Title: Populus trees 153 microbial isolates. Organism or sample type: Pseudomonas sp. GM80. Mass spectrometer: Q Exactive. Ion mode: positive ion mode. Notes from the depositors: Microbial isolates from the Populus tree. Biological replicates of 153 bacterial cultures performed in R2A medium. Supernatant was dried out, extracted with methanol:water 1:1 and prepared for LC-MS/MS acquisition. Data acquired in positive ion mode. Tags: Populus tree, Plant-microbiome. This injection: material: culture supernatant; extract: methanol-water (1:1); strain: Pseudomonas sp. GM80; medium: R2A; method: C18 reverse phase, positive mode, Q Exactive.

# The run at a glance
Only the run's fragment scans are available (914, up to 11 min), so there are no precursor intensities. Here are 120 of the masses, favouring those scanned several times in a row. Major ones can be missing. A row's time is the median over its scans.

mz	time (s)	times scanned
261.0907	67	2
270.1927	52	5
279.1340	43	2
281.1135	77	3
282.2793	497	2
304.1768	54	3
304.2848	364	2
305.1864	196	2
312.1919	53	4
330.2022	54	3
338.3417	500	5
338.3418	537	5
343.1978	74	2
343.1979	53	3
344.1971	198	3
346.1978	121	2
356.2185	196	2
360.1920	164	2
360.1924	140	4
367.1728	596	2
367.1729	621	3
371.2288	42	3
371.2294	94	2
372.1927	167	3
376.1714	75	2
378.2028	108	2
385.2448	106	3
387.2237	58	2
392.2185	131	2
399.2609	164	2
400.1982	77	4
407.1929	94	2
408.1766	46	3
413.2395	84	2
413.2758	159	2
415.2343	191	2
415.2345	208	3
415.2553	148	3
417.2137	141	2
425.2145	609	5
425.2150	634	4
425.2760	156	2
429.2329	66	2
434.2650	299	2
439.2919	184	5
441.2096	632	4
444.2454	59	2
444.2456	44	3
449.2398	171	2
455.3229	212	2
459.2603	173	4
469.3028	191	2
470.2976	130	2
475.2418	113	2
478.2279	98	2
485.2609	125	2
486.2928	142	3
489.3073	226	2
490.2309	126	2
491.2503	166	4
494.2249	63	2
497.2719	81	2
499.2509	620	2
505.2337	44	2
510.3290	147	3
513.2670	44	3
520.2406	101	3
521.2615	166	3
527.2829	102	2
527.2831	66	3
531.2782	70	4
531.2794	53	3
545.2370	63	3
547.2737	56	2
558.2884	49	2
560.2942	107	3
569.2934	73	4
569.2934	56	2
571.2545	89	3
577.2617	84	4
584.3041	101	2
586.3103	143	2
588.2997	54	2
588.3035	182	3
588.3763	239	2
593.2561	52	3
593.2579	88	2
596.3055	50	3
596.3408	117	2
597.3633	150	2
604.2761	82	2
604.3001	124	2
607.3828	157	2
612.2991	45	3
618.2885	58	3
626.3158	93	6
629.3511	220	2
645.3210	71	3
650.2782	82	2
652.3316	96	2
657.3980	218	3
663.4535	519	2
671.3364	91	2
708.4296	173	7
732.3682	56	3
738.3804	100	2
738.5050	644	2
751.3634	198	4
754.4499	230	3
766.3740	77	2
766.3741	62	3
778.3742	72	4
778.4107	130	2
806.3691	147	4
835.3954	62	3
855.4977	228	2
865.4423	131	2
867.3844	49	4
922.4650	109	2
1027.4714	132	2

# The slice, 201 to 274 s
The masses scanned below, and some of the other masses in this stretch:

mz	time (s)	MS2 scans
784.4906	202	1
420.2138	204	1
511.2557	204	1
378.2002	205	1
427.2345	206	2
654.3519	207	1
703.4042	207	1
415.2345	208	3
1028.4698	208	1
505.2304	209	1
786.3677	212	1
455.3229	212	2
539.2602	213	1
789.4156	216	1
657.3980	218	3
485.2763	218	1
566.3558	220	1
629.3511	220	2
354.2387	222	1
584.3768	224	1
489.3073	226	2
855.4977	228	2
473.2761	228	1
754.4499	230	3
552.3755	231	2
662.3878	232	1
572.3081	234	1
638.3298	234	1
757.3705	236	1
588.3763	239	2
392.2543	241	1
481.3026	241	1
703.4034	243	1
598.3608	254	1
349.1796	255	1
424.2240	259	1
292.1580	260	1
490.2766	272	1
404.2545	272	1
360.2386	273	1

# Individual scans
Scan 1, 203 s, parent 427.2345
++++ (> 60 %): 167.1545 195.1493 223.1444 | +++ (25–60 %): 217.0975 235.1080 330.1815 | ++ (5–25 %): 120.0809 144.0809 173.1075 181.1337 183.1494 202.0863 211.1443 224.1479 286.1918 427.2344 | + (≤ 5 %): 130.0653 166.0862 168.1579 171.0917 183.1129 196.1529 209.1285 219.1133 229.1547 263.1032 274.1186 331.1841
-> Tentative composition C23H31N4O4+. (p = 0.65).
Annotated peaks: 427.2344 = C23H31N4O4+ (precursor) | 330.1815 = C18H24N3O3+ | 286.1918 = C17H24N3O+ | 235.1080 = C12H15N2O3+ | 223.1444 = C12H19N2O2+ | 217.0975 = C12H13N2O2+ | 211.1443 = C11H19N2O2+ | 202.0863 = C12H12NO2+ | 195.1493 = C11H19N2O+ | 183.1494 = C10H19N2O+ | 181.1337 = C10H17N2O+ | 173.1075 = C11H13N2+ | 167.1545 = C10H19N2+ | 166.0862 = C9H12NO2+ | 144.0809 = C10H10N+

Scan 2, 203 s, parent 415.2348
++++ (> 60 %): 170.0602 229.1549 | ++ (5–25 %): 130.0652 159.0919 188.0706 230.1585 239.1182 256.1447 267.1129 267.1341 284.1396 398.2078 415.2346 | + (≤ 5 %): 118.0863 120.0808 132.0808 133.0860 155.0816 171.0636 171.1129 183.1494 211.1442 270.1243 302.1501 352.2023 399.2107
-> Tentatively CCC(C)C(NC(=O)C1CCCN1C(=O)C(N)Cc1c[nH]c2ccccc12)C(=O)O or a related isomer (C22H30N4O4, [M+H]+). (p = 0.51).
Chance of each structure for C22H30N4O4 [M+H]+: CCC(C)C(NC(=O)C1CCCN1C(=O)C(N)Cc1c[nH]c2ccccc12)C(=O)O: 10% | CC(C)CC(NC(=O)C1CCCN1C(=O)C(N)Cc1c[nH]c2ccccc12)C(=O)O: 6% | none of these: 84%
Annotated peaks: 415.2346 = C22H31N4O4+ (precursor) | 398.2078 = C22H28N3O4+ | 352.2023 = C21H26N3O2+ | 302.1501 = C16H20N3O3+ | 284.1396 = C16H18N3O2+ | 267.1341 = C13H19N2O4+ | 267.1129 = C16H15N2O2+ | 256.1447 = C15H18N3O+ | 239.1182 = C15H15N2O+ | 229.1549 = C11H21N2O3+ | 188.0706 = C11H10NO2+ | 170.0602 = C11H8NO+ | 159.0919 = C10H11N2+ | 155.0816 = C7H11N2O2+ | 130.0652 = C9H8N+

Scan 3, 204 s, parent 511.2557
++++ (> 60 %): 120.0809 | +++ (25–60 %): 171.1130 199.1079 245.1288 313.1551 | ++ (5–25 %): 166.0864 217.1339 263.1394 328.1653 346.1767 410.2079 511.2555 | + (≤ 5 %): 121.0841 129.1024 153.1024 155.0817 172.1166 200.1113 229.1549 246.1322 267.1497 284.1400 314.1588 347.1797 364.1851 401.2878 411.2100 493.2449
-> Ion C27H35N4O6+, likely [M+H]+ of C27H34N4O6; structure open. (p = 0.99).
Chance of each structure for C27H34N4O6 [M+H]+: CC(O)C(N)C(=O)N1CCCC1C(=O)NC(Cc1ccccc1)C(=O)NC(Cc1ccccc1)C(=O)O (in silico): 19% | none of these: 81%
Annotated peaks: 511.2555 = C27H35N4O6+ (precursor) | 410.2079 = C23H28N3O4+ | 346.1767 = C18H24N3O4+ | 328.1653 = C18H22N3O3+ | 313.1551 = C18H21N2O3+ | 263.1394 = C14H19N2O3+ | 245.1288 = C14H17N2O2+ | 229.1549 = C11H21N2O3+ | 217.1339 = C13H17N2O+ | 199.1079 = C9H15N2O3+ | 171.1130 = C8H15N2O2+ | 166.0864 = C9H12NO2+ | 155.0817 = C7H11N2O2+

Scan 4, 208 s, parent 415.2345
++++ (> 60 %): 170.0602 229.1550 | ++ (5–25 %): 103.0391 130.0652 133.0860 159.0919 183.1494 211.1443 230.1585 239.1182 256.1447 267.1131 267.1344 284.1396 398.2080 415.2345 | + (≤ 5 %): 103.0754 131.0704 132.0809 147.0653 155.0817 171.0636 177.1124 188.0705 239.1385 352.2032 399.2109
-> Tentatively CCC(C)C(NC(=O)C1CCCN1C(=O)C(N)Cc1c[nH]c2ccccc12)C(=O)O or a related isomer (C22H30N4O4, [M+H]+). (p = 0.51).
Chance of each structure for C22H30N4O4 [M+H]+: CCC(C)C(NC(=O)C1CCCN1C(=O)C(N)Cc1c[nH]c2ccccc12)C(=O)O: 10% | CC(C)CC(NC(=O)C1CCCN1C(=O)C(N)Cc1c[nH]c2ccccc12)C(=O)O: 6% | none of these: 84%
Annotated peaks: 415.2345 = C22H31N4O4+ (precursor) | 398.2080 = C22H28N3O4+ | 352.2032 = C21H26N3O2+ | 284.1396 = C16H18N3O2+ | 267.1344 = C13H19N2O4+ | 267.1131 = C16H15N2O2+ | 256.1447 = C15H18N3O+ | 239.1182 = C15H15N2O+ | 229.1550 = C11H21N2O3+ | 211.1443 = C11H19N2O2+ | 183.1494 = C10H19N2O+ | 170.0602 = C11H8NO+ | 159.0919 = C10H11N2+ | 130.0652 = C9H8N+ | 103.0391 = C4H7O3+

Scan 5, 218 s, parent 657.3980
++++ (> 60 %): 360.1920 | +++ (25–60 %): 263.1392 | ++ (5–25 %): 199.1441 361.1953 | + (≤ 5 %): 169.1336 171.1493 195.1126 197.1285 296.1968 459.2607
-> Likely CC(C)C(N)C(=O)NC(C(=O)NC(C(=O)N1CCCC1C(=O)N1CCCC1C(=O)NC(Cc1ccccc1)C(=O)O)C(C)C)C(C)C or a close isomer (C34H52N6O7, [M+H]+). (p = 0.72).
Annotated peaks: 360.1920 = C19H26N3O4+ | 263.1392 = C14H19N2O3+ | 199.1441 = C10H19N2O2+ | 197.1285 = C10H17N2O2+

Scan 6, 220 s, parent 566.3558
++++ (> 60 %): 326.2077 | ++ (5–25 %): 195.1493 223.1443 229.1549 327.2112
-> Unknown.

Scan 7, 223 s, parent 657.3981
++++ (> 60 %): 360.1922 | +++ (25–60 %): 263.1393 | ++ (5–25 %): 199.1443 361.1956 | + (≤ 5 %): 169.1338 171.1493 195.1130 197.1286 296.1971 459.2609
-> Likely CC(C)C(N)C(=O)NC(C(=O)NC(C(=O)N1CCCC1C(=O)N1CCCC1C(=O)NC(Cc1ccccc1)C(=O)O)C(C)C)C(C)C or a close isomer (C34H52N6O7, [M+H]+). (p = 0.72). Class: Polypeptides.
Annotated peaks: 360.1922 = C19H26N3O4+ | 263.1393 = C14H19N2O3+ | 199.1443 = C10H19N2O2+ | 197.1286 = C10H17N2O2+

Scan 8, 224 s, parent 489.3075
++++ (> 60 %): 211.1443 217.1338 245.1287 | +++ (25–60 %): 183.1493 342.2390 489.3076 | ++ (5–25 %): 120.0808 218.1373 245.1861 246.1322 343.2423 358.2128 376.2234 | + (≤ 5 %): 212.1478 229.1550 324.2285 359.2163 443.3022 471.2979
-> Ion C26H41N4O5+, likely [M+H]+ of C26H40N4O5; structure open. (p = 1.00).
Annotated peaks: 489.3076 = C26H41N4O5+ (precursor) | 376.2234 = C20H30N3O4+ | 358.2128 = C20H28N3O3+ | 342.2390 = C17H32N3O4+ | 245.1861 = C12H25N2O3+ | 245.1287 = C14H17N2O2+ | 217.1338 = C13H17N2O+ | 211.1443 = C11H19N2O2+ | 183.1493 = C10H19N2O+

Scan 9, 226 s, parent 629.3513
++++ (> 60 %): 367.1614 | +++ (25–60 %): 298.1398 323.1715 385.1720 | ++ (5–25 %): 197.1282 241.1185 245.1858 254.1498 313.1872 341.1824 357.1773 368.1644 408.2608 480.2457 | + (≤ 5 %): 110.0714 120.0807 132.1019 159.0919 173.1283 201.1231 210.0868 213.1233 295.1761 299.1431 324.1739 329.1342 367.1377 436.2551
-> Tentative composition C28H49N6O10+. (p = 0.65).
Annotated peaks: 480.2457 = C22H34N5O7+ | 385.1720 = C16H25N4O7+ | 341.1824 = C15H25N4O5+ | 329.1342 = C14H21N2O7+ | 298.1398 = C13H20N3O5+ | 254.1498 = C12H20N3O3+ | 245.1858 = C12H25N2O3+ | 241.1185 = C11H17N2O4+ | 213.1233 = C10H17N2O3+ | 197.1282 = C10H17N2O2+

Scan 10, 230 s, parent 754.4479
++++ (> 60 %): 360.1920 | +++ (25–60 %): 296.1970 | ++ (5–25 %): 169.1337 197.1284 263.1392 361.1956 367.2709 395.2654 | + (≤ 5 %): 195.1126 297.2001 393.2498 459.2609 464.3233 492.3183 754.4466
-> Tentative composition C39H60N7O8+. (p = 0.69).
Chance of each structure for C39H59N7O8 [M+H]+: CC(C)C(NC(=O)C1CCCN1)C(=O)NC(C(=O)NC(C(=O)N1CCCC1C(=O)N1CCCC1C(=O)NC(Cc1ccccc1)C(=O)O)C(C)C)C(C)C (in silico): 7% | CC(C)C(N)C(=O)N1CCCC1C(=O)NC(C(=O)NC(C(=O)N1CCCC1C(=O)N1CCCC1C(=O)NC(Cc1ccccc1)C(=O)O)C(C)C)C(C)C (in silico): 3% | none of these: 90%
Annotated peaks: 754.4466 = C39H60N7O8+ (precursor) | 492.3183 = C25H42N5O5+ | 367.2709 = C19H35N4O3+ | 296.1970 = C15H26N3O3+ | 263.1392 = C14H19N2O3+ | 197.1284 = C10H17N2O2+ | 169.1337 = C9H17N2O+

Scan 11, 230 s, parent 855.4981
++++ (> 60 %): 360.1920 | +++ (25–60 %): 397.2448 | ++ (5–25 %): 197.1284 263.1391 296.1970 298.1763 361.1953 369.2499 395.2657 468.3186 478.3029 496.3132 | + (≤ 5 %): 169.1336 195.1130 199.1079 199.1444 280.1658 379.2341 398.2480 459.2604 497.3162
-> Tentatively CC(C)C(NC(=O)C(NC(=O)C1CCCN1C(=O)C(N)C(C)O)C(C)C)C(=O)NC(C(=O)N1CCCC1C(=O)N1CCCC1C(=O)NC(Cc1ccccc1)C(=O)O)C(C)C or a related isomer (C43H66N8O10, [M+H]+). (p = 0.62).
Annotated peaks: 298.1763 = C14H24N3O4+ | 296.1970 = C15H26N3O3+ | 263.1391 = C14H19N2O3+ | 197.1284 = C10H17N2O2+ | 169.1336 = C9H17N2O+

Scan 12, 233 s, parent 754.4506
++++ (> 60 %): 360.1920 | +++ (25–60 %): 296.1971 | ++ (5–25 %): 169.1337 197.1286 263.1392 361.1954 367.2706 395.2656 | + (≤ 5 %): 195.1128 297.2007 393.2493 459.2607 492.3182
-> Ion C39H60N7O8+, likely [M+H]+ of C39H59N7O8; structure open. (p = 0.88). Class: Polypeptides.
Chance of each structure for C39H59N7O8 [M+H]+: CC(C)C(N)C(=O)N1CCCC1C(=O)NC(C(=O)NC(C(=O)N1CCCC1C(=O)N1CCCC1C(=O)NC(Cc1ccccc1)C(=O)O)C(C)C)C(C)C (in silico): 12% | none of these: 88%
Annotated peaks: 492.3182 = C25H42N5O5+ | 296.1971 = C15H26N3O3+ | 263.1392 = C14H19N2O3+ | 197.1286 = C10H17N2O2+ | 169.1337 = C9H17N2O+

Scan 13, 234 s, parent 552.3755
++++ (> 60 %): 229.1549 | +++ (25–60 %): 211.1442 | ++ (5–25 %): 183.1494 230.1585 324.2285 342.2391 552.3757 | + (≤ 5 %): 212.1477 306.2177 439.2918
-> Ion C28H50N5O6+, likely [M+H]+ of C28H49N5O6; structure open. (p = 0.97). Class: Carboxylic acids and derivatives.
Chance of each structure for C28H49N5O6 [M+H]+: CC(C)CC(N)C(=O)N1CCCC1C(=O)NC(CC(C)C)C(=O)N1CCCC1C(=O)NC(CC(C)C)C(=O)O: 33% | CCC(C)C(N)C(=O)N1CCCC1C(=O)NC(C(=O)N1CCCC1C(=O)NC(C(=O)O)C(C)CC)C(C)CC (in silico): 10% | none of these: 57%
Annotated peaks: 552.3757 = C28H50N5O6+ (precursor) | 342.2391 = C17H32N3O4+ | 324.2285 = C17H30N3O3+ | 229.1549 = C11H21N2O3+ | 211.1442 = C11H19N2O2+ | 183.1494 = C10H19N2O+

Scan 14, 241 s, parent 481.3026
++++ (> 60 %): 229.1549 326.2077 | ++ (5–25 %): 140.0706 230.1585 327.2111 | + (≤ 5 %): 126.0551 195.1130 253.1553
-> Ion C24H41N4O6+, likely [M+H]+ of C24H40N4O6; structure open. (p = 1.00).
Chance of each structure for C24H40N4O6 [M+H]+: CCC(C)C(NC(=O)C1CCCN1C(=O)C1CCCN1C(=O)C(NC(C)=O)C(C)CC)C(=O)O (in silico): 12% | CCC(C)C(NC(C)=O)C(=O)N1CCCC1C(=O)N1CCCC1C(=O)NC(CC(C)C)C(=O)O (in silico): 6% | none of these: 82%
Annotated peaks: 326.2077 = C16H28N3O4+ | 229.1549 = C11H21N2O3+ | 195.1130 = C10H15N2O2+ | 140.0706 = C7H10NO2+

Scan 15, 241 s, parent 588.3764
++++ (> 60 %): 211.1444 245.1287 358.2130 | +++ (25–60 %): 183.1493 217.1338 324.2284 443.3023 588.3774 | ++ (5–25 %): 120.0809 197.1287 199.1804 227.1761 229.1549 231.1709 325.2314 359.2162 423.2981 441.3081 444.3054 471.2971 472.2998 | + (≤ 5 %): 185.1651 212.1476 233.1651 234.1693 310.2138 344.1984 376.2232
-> Ion C31H50N5O6+, likely [M+H]+ of C31H49N5O6; structure open. (p = 0.98).
Chance of each structure for C31H49N5O6 [M+H]+: CCC(C)C(NC(=O)C(NC(=O)C1CCCN1C(=O)C(N)Cc1ccccc1)C(C)CC)C(=O)NC(C(=O)O)C(C)C: 15% | CCC(C)C(NC(=O)C1CCCN1C(=O)C(N)Cc1ccccc1)C(=O)NC(CC(C)C)C(=O)NC(C(=O)O)C(C)C: 4% | none of these: 81%
Annotated peaks: 588.3774 = C31H50N5O6+ (precursor) | 471.2971 = C26H39N4O4+ | 443.3023 = C25H39N4O3+ | 441.3081 = C22H41N4O5+ | 376.2232 = C20H30N3O4+ | 358.2130 = C20H28N3O3+ | 324.2284 = C17H30N3O3+ | 245.1287 = C14H17N2O2+ | 233.1651 = C14H21N2O+ | 231.1709 = C11H23N2O3+ | 229.1549 = C11H21N2O3+ | 227.1761 = C12H23N2O2+ | 217.1338 = C13H17N2O+ | 211.1444 = C11H19N2O2+ | 199.1804 = C11H23N2O+ | 197.1287 = C10H17N2O2+ | 185.1651 = C10H21N2O+ | 183.1493 = C10H19N2O+

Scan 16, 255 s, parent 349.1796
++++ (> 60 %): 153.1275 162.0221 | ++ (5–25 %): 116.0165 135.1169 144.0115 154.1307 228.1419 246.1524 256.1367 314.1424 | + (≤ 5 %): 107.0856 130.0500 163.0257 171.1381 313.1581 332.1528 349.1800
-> Ion C15H29N2O5S+, likely [M+H]+ of C15H28N2O5S; structure open. (p = 0.78).
Annotated peaks: 349.1800 = C15H29N2O5S+ (precursor) | 332.1528 = C15H26NO5S+ | 314.1424 = C15H24NO4S+ | 256.1367 = C13H22NO2S+ | 246.1524 = C12H24NO2S+ | 228.1419 = C12H22NOS+ | 162.0221 = C5H8NO3S+ | 153.1275 = C10H17O+ | 144.0115 = C5H6NO2S+ | 135.1169 = C10H15+ | 116.0165 = C4H6NOS+

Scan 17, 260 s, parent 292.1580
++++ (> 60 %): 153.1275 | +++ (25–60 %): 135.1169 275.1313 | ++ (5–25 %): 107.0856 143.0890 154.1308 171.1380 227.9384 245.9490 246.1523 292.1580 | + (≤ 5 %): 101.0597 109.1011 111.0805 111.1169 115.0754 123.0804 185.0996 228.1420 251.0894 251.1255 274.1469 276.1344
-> Ion formula C13H26NO4S+; adduct and structure open. (p = 0.99).
Annotated peaks: 292.1580 = C13H26NO4S+ (precursor) | 275.1313 = C13H23O4S+ | 246.1523 = C12H24NO2S+ | 171.1380 = C10H19O2+ | 153.1275 = C10H17O+ | 143.0890 = C8H15S+ | 135.1169 = C10H15+ | 107.0856 = C8H11+

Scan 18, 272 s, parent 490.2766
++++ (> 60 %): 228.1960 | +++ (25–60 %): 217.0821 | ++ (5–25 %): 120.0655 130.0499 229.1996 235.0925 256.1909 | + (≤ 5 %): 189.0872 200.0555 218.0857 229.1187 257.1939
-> Ion formula C22H40N3O9+; adduct and structure open. (p = 1.00).
Annotated peaks: 256.1909 = C14H26NO3+ | 235.0925 = C8H15N2O6+ | 228.1960 = C13H26NO2+ | 217.0821 = C8H13N2O5+ | 130.0499 = C5H8NO3+

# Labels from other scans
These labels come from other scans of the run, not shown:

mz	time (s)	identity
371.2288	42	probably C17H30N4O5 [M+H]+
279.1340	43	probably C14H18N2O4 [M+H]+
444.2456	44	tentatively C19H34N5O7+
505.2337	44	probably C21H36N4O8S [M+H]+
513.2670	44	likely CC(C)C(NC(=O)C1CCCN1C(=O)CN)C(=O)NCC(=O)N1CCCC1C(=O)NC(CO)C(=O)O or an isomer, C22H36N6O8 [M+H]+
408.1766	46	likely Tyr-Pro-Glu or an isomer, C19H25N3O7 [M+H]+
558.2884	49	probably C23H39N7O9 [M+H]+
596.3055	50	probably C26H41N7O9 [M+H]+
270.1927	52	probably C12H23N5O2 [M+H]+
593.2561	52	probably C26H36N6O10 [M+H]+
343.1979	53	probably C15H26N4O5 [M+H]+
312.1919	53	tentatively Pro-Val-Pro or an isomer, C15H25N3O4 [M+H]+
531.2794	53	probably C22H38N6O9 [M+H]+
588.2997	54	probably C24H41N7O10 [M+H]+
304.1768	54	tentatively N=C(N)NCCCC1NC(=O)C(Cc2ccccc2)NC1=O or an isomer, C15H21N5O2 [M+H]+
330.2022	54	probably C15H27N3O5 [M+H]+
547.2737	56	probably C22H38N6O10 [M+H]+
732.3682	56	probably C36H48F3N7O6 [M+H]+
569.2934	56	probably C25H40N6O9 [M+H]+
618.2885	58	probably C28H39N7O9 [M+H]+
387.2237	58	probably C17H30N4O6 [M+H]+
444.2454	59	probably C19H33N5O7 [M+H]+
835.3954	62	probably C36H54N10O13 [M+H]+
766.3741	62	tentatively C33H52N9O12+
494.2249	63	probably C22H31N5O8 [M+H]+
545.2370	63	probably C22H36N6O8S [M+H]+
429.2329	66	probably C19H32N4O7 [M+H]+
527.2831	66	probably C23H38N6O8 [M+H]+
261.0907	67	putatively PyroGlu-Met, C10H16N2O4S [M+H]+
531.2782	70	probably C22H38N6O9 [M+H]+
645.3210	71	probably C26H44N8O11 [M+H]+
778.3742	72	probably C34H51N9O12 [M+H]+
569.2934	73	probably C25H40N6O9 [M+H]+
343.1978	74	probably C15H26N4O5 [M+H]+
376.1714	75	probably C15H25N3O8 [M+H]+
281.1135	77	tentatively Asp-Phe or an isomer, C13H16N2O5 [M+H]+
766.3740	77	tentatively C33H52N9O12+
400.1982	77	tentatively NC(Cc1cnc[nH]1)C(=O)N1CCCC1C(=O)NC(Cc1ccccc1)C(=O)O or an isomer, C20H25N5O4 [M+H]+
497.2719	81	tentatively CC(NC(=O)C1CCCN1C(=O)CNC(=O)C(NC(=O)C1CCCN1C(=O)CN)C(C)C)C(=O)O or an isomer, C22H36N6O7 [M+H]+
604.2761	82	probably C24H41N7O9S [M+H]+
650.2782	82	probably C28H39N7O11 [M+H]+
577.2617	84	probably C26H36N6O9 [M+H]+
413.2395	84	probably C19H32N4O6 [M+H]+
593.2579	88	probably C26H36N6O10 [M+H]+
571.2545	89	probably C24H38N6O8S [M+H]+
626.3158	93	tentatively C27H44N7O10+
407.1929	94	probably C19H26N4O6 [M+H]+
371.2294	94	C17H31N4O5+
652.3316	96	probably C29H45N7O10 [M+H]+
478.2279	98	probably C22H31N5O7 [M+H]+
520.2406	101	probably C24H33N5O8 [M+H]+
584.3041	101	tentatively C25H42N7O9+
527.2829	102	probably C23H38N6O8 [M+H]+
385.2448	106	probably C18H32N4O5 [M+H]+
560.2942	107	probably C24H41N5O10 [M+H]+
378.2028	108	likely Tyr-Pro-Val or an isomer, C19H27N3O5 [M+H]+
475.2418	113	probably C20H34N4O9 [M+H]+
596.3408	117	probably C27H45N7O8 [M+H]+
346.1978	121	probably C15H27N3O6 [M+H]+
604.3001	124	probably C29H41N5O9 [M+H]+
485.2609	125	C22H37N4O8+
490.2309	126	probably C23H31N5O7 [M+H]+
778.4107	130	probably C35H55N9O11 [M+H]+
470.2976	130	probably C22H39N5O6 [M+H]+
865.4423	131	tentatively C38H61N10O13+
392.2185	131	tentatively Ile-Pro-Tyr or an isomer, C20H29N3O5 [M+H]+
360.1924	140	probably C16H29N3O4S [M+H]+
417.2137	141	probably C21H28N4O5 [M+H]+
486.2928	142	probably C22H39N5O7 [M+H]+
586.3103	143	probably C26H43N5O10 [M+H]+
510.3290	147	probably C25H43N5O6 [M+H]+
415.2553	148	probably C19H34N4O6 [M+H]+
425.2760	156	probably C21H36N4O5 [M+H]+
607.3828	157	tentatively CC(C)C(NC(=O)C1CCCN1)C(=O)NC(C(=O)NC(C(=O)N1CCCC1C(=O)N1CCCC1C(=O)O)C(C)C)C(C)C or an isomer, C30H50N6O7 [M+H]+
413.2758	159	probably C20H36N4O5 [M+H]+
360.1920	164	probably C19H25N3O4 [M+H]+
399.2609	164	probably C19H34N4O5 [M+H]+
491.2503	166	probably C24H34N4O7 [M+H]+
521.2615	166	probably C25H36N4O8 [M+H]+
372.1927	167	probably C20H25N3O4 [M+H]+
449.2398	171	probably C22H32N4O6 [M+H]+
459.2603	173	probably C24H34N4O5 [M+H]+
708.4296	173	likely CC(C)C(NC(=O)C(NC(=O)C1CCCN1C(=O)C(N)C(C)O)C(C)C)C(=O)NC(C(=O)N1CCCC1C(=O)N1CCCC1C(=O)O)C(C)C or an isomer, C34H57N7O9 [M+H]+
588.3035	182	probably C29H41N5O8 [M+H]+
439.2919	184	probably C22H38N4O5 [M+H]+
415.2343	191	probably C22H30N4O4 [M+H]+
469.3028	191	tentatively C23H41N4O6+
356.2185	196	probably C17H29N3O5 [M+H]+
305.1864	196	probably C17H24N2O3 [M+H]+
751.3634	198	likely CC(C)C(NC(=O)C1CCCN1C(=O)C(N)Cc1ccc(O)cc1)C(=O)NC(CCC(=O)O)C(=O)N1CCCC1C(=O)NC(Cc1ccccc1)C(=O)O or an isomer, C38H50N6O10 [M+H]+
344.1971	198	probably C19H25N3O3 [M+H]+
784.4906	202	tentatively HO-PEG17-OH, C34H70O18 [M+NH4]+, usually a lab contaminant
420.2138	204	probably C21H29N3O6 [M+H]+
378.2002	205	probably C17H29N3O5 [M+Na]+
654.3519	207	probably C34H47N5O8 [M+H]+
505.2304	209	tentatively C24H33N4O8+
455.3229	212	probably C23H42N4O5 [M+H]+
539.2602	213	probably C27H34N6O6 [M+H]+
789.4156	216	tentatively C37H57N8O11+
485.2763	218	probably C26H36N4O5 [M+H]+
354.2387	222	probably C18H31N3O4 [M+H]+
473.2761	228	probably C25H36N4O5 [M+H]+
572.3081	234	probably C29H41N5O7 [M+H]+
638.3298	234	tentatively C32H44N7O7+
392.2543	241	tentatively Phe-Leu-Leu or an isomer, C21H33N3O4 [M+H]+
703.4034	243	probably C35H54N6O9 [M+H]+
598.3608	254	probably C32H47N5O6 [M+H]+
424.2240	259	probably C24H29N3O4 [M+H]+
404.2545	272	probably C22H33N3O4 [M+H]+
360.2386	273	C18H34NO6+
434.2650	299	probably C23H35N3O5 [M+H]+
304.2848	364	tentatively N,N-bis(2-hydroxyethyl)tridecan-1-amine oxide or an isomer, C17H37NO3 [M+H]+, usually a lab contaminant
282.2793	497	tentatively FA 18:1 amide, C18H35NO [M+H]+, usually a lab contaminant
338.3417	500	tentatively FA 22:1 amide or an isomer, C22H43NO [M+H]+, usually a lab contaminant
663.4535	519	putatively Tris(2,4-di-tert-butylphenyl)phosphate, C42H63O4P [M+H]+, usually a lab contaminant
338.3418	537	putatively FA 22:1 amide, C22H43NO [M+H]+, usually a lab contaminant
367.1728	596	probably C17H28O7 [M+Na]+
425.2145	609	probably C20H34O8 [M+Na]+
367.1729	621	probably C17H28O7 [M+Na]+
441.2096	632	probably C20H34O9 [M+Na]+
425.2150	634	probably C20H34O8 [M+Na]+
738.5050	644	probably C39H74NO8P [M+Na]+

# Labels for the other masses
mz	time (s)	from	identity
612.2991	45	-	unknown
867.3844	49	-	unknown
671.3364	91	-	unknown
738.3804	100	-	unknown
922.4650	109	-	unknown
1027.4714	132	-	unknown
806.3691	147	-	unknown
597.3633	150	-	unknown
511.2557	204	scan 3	probably C27H34N4O6 [M+H]+
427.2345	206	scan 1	tentatively C23H31N4O4+
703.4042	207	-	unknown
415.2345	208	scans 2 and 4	tentatively CCC(C)C(NC(=O)C1CCCN1C(=O)C(N)Cc1c[nH]c2ccccc12)C(=O)O or an isomer, C22H30N4O4 [M+H]+
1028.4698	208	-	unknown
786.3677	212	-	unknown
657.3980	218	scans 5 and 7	likely CC(C)C(N)C(=O)NC(C(=O)NC(C(=O)N1CCCC1C(=O)N1CCCC1C(=O)NC(Cc1ccccc1)C(=O)O)C(C)C)C(C)C or an isomer, C34H52N6O7 [M+H]+
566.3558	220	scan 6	unknown
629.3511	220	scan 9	tentatively C28H49N6O10+
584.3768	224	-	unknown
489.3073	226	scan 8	probably C26H40N4O5 [M+H]+
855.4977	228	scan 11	tentatively CC(C)C(NC(=O)C(NC(=O)C1CCCN1C(=O)C(N)C(C)O)C(C)C)C(=O)NC(C(=O)N1CCCC1C(=O)N1CCCC1C(=O)NC(Cc1ccccc1)C(=O)O)C(C)C or an isomer, C43H66N8O10 [M+H]+
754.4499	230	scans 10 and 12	probably C39H59N7O8 [M+H]+
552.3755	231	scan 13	probably C28H49N5O6 [M+H]+
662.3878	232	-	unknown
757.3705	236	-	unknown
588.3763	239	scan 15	probably C31H49N5O6 [M+H]+
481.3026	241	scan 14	probably C24H40N4O6 [M+H]+
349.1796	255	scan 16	probably C15H28N2O5S [M+H]+
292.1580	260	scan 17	C13H26NO4S+
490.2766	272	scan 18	C22H40N3O9+
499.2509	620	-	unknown